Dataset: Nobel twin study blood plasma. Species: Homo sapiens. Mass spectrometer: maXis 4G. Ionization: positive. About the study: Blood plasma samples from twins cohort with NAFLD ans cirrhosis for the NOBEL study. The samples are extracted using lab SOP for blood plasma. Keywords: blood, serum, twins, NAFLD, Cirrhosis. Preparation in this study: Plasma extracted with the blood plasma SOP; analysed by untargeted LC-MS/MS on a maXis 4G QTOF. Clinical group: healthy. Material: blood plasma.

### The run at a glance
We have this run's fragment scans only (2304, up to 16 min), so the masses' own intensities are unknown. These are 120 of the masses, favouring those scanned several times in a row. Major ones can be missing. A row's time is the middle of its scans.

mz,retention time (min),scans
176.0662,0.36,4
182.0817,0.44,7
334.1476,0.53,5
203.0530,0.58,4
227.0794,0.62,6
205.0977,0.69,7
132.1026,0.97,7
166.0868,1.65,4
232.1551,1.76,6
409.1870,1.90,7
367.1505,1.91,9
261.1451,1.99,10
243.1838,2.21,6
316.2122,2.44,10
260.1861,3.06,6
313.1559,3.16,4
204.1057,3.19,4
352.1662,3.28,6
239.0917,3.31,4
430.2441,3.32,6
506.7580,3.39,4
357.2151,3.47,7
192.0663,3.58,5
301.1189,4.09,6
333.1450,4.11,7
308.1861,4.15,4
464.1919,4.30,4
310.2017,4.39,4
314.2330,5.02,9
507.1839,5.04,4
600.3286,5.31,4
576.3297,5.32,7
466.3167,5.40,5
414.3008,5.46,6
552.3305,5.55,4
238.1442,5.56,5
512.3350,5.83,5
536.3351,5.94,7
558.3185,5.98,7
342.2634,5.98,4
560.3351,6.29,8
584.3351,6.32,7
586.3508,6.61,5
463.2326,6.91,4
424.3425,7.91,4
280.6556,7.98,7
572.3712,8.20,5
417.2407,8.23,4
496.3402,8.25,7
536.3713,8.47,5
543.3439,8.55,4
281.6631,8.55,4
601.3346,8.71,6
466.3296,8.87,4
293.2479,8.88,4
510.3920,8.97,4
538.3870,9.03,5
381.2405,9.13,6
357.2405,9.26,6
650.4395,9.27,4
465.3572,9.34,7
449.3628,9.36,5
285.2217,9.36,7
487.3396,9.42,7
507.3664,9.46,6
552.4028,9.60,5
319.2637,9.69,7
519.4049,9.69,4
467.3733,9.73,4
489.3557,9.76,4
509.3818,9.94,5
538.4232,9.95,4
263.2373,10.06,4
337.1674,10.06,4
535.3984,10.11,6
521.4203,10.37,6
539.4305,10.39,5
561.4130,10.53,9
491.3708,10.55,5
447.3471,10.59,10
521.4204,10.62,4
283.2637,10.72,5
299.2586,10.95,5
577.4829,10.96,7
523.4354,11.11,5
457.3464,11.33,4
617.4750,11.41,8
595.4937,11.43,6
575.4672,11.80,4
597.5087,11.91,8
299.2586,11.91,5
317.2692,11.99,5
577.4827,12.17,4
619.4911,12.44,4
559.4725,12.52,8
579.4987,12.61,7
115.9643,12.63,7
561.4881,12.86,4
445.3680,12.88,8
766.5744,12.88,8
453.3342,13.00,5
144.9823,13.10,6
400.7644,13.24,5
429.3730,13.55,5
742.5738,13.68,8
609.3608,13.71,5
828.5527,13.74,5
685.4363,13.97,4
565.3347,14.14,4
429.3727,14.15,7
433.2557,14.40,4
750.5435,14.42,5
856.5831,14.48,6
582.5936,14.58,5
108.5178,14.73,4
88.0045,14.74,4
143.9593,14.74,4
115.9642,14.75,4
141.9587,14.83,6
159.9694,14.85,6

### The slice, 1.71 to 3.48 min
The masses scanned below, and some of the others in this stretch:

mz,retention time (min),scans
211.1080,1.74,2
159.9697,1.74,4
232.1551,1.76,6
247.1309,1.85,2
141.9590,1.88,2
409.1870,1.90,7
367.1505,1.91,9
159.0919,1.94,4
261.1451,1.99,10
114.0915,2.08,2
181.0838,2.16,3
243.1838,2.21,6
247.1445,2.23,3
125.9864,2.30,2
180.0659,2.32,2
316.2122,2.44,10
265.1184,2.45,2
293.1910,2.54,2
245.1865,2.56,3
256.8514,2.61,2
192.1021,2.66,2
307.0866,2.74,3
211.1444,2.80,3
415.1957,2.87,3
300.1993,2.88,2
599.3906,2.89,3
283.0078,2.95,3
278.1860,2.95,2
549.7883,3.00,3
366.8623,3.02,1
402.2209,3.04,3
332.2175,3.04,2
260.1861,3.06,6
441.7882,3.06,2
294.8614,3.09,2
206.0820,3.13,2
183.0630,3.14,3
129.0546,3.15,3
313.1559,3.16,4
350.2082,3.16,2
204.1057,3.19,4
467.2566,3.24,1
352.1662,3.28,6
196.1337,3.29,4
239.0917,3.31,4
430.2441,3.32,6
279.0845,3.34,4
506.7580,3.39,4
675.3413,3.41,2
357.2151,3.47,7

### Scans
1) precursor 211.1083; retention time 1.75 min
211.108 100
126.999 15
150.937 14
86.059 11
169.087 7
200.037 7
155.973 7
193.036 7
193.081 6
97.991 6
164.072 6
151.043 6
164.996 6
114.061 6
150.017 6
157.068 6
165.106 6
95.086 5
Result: Small ions: 169.087 C9H13O3+, 95.086 C7H11+, 86.059 C4H8NO+. No confident formula. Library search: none.

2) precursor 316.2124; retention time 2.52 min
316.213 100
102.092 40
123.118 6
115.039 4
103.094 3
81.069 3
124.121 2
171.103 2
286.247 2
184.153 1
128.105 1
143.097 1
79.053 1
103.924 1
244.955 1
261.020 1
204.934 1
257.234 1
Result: C16H30NO5+; most likely C16H29NO5 as [M+H]+. No structure assigned. This scan alone may not settle the call.
Candidates for C16H29NO5 [M+H]+, with the chance of each:
COC(=O)CCC(=O)OCCN1C(C)(C)CC(O)CC1(C)C, p=16%
other, p=84%

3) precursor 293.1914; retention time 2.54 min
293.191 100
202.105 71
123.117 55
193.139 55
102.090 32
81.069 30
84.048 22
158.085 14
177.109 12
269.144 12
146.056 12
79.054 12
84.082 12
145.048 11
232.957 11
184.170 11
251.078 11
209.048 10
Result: Small ions: 123.117 C9H15+, 81.069 C6H9+, 79.054 C6H7+. No confident formula. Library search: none.

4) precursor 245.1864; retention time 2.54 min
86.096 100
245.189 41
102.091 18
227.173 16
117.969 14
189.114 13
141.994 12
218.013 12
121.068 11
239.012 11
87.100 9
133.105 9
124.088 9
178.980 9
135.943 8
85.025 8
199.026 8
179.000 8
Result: C12H25N2O3+; most likely C12H24N2O3 as [M+H]+. No structure assigned. Likely class: Carboxylic acids and derivatives.
Candidates for C12H24N2O3 [M+H]+, with the chance of each:
Leucylleucine, CC(C)CC(N)C(=O)NC(CC(C)C)C(=O)O, p=9%
H-Leu-Ile-OH, CCC(C)C(NC(=O)C(N)CC(C)C)C(=O)O, p=4%
other, p=87%

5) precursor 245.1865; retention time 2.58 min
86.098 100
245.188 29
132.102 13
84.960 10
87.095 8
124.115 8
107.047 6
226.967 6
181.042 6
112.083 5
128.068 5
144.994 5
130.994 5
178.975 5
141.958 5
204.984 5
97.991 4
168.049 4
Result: C12H25N2O3+; most likely C12H24N2O3 as [M+H]+. No structure assigned.

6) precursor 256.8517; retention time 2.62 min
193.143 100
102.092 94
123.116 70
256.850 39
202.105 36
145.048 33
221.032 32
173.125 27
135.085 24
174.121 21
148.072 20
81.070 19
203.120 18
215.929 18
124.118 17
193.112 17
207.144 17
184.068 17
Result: No confident formula. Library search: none.

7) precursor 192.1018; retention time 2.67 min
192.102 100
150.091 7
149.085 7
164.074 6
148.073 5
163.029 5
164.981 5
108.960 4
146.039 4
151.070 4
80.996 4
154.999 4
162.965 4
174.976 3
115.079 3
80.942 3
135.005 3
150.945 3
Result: Losses from the precursor: C2H2O to 150.091. Best ion formula, uncertain: C11H14NO2+.

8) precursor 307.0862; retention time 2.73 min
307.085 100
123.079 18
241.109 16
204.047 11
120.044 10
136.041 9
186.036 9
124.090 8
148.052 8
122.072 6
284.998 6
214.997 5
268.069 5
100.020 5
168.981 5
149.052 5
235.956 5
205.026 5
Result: C13H15N4O3S+; most likely C13H14N4O3S as [M+H]+. No structure assigned. Likely class: Benzene and substituted derivatives.
Candidates for C13H14N4O3S [M+H]+, with the chance of each:
formylsulfamethin, Cc1cc(NS(=O)(=O)c2ccc(NC=O)cc2)nc(C)n1, p=17%
Cc1cc(C)nc(NS(=O)(=O)c2ccc(NC=O)cc2)n1, p=14%
C=Nc1ccc(S(=O)(=O)Nc2nc(C)cc(C)n2)cc1O (in silico), p=5%
4-[(4,6-dimethylpyrimidin-2-yl)sulfamoyl]benzamide, Cc1cc(C)nc(NS(=O)(=O)c2ccc(C(N)=O)cc2)n1, p=4%
other, p=60%

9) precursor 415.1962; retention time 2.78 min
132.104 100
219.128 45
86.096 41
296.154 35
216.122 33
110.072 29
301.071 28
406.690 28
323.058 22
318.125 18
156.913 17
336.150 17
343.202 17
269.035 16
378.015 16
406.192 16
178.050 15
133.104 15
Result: Small ions: 86.096 C5H12N+. Often a marker: 86.096 (leucine or isoleucine immonium); isomers are possible. No confident formula. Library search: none.

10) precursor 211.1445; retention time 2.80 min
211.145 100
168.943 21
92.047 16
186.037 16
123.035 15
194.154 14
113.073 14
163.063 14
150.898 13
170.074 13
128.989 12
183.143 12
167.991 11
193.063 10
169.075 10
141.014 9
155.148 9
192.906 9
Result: Best ion formula, uncertain: C11H19N2O2+. This scan alone may not settle the call. Much of the strong signal is not assigned to this ion.

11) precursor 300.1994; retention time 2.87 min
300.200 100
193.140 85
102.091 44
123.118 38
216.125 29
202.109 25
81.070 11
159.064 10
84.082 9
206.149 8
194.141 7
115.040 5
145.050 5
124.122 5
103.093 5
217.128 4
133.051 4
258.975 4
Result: Small ions: 123.118 C9H15+, 102.091 C5H12NO+, 81.070 C6H9+. No confident formula. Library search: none.

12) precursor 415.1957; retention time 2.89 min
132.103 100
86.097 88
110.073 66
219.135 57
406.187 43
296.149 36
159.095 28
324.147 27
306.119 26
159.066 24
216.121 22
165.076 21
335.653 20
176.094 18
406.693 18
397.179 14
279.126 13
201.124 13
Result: Small ions: 132.103 C6H14NO2+, 86.097 C5H12N+. Often a marker: 86.097 (leucine or isoleucine immonium); isomers are possible. No confident formula. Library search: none.

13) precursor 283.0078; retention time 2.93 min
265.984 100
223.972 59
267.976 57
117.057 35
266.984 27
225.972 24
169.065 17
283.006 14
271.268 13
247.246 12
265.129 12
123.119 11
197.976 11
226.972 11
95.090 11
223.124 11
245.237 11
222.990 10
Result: Best ion formula, uncertain: C11H12BrN2O2+.

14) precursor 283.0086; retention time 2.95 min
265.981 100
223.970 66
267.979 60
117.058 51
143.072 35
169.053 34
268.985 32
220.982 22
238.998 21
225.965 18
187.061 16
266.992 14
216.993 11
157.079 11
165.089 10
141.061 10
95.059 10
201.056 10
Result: Best ion formula, uncertain: C11H12BrN2O2+.
Candidates for C11H11BrN2O2 [M+H]+, with the chance of each:
5-Bromo-tryptophan, NC(Cc1c[nH]c2ccc(Br)cc12)C(=O)O, p=38%
2-amino-3-(6-bromo-1H-indol-3-yl)propanoic acid, NC(Cc1c[nH]c2cc(Br)ccc12)C(=O)O, p=16%
other, p=46%

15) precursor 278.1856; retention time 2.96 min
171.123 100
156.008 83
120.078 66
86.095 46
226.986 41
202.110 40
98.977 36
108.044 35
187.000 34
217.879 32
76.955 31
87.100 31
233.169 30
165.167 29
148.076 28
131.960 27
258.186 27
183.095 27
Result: No confident formula. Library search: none.

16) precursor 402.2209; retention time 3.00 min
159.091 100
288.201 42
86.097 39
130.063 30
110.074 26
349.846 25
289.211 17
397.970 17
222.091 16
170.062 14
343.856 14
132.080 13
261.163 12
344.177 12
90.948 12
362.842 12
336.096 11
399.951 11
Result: Best ion formula, uncertain: C22H32N3O2S+.

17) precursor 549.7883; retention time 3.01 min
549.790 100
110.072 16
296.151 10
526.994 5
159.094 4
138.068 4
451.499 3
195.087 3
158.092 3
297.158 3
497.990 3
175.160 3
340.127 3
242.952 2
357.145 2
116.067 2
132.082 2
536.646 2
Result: Small ions: 158.092 C6H12N3O2+, 110.072 C5H8N3+. Often a marker: 110.072 (histidine immonium); isomers are possible. No confident formula. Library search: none.

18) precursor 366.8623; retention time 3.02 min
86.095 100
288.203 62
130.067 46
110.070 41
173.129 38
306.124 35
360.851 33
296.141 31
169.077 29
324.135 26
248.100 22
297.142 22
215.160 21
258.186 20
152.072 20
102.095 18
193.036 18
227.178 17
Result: Small ions: 152.072 C8H10NO2+. No confident formula. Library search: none.

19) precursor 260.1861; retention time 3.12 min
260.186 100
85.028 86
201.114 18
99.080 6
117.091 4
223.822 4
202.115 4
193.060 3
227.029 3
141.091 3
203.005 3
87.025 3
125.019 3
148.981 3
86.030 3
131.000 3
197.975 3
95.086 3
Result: Assigned product ions: 99.080 C6H11O+, 85.028 C4H5O2+. Composition C13H26NO4+; not identified further.

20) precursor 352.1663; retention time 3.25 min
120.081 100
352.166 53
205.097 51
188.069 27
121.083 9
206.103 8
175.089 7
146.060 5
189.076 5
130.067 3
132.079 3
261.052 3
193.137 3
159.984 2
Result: C20H21N3O3, seen as [M+H]+. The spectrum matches H-phe-trp-oh, NC(Cc1ccccc1)C(=O)NC(Cc1c[nH]c2ccccc12)C(=O)O (MSI level 2). Class: Organic acids and derivatives > Carboxylic acids and derivatives.

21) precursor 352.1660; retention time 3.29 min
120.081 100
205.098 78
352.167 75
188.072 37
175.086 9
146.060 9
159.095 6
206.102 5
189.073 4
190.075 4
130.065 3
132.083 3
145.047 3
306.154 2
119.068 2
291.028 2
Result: Putatively H-phe-trp-oh (C20H21N3O3, [M+H]+): NC(Cc1ccccc1)C(=O)NC(Cc1c[nH]c2ccccc12)C(=O)O. Compound class: Organic acids and derivatives / Carboxylic acids and derivatives.

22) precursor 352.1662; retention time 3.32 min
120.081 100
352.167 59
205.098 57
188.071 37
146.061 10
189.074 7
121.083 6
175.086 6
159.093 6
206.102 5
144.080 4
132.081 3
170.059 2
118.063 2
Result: Putatively H-phe-trp-oh (C20H21N3O3, [M+H]+): C(c1c[nH]c2ccccc12)C(NC(=O)C(N)Cc1ccccc1)C(=O)O. Belongs to Organic acids and derivatives / Carboxylic acids and derivatives.

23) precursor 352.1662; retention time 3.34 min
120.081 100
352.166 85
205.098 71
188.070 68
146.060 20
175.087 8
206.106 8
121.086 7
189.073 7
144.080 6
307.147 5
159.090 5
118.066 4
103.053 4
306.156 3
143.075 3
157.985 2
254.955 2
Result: [M+H]+, C20H21N3O3, NC(Cc1ccccc1)C(=O)NC(Cc1c[nH]c2ccccc12)C(=O)O, H-phe-trp-oh [level 2]. (Organic acids and derivatives > Carboxylic acids and derivatives)

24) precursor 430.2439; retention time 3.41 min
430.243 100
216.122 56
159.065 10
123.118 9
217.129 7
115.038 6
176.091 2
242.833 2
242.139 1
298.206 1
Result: Fragments: 216.122 C10H18NO4+, 159.065 C7H11O4+, 123.118 C9H15+. C21H36NO8+; most likely C21H35NO8 as [M+H]+. No structure assigned. Likely class: Carboxylic acids and derivatives.
Candidates for C21H35NO8 [M+H]+, with the chance of each:
COC(=O)CCC(=O)OCCN1C(C)(C)CC(OC(=O)CCC(=O)OC)CC1(C)C, p=54%
other, p=46%

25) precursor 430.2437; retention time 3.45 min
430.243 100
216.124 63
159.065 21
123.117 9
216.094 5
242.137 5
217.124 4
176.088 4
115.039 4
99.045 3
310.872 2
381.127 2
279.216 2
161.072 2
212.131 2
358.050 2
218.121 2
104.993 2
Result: C21H36NO8+; most likely C21H35NO8 as [M+H]+. No structure assigned.
Candidates for C21H35NO8 [M+H]+, with the chance of each:
COC(=O)CCC(=O)OCCN1C(C)(C)CC(OC(=O)CCC(=O)OC)CC1(C)C, p=52%
other, p=48%

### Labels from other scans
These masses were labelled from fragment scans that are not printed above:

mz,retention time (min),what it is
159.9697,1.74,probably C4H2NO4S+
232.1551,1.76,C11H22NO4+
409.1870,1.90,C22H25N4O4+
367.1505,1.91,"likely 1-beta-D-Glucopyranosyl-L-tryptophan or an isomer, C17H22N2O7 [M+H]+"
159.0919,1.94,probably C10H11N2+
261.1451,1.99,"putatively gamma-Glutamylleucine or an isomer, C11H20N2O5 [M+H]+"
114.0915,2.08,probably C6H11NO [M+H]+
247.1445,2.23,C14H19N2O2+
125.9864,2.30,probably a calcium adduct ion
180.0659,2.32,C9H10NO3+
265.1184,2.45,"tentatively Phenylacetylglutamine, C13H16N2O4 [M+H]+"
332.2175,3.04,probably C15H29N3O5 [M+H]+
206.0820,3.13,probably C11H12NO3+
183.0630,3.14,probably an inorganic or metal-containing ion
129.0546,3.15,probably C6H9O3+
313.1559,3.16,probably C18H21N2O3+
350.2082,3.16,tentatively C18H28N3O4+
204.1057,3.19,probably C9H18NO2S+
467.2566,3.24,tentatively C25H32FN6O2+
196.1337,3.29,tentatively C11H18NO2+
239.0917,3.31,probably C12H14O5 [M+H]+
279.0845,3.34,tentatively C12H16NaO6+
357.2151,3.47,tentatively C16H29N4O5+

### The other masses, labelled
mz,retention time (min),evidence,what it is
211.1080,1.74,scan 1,no label
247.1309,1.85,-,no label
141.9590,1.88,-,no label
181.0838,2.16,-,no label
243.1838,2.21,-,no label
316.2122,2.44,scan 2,probably C16H29NO5 [M+H]+
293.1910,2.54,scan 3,no label
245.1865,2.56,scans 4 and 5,probably C12H24N2O3 [M+H]+
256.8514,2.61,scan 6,no label
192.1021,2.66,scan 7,tentatively C11H14NO2+
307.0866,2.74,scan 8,probably C13H14N4O3S [M+H]+
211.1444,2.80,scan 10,tentatively C11H19N2O2+ (the spectrum may be mixed)
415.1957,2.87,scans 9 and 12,no label
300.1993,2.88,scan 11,no label
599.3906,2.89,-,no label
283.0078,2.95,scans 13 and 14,tentatively C11H12BrN2O2+
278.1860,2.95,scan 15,no label
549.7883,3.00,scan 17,no label
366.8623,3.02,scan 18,no label
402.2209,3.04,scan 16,tentatively C22H32N3O2S+
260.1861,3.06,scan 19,C13H26NO4+
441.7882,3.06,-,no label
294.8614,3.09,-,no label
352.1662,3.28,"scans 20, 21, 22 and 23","putatively H-phe-trp-oh, C20H21N3O3 [M+H]+"
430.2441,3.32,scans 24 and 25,probably C21H35NO8 [M+H]+
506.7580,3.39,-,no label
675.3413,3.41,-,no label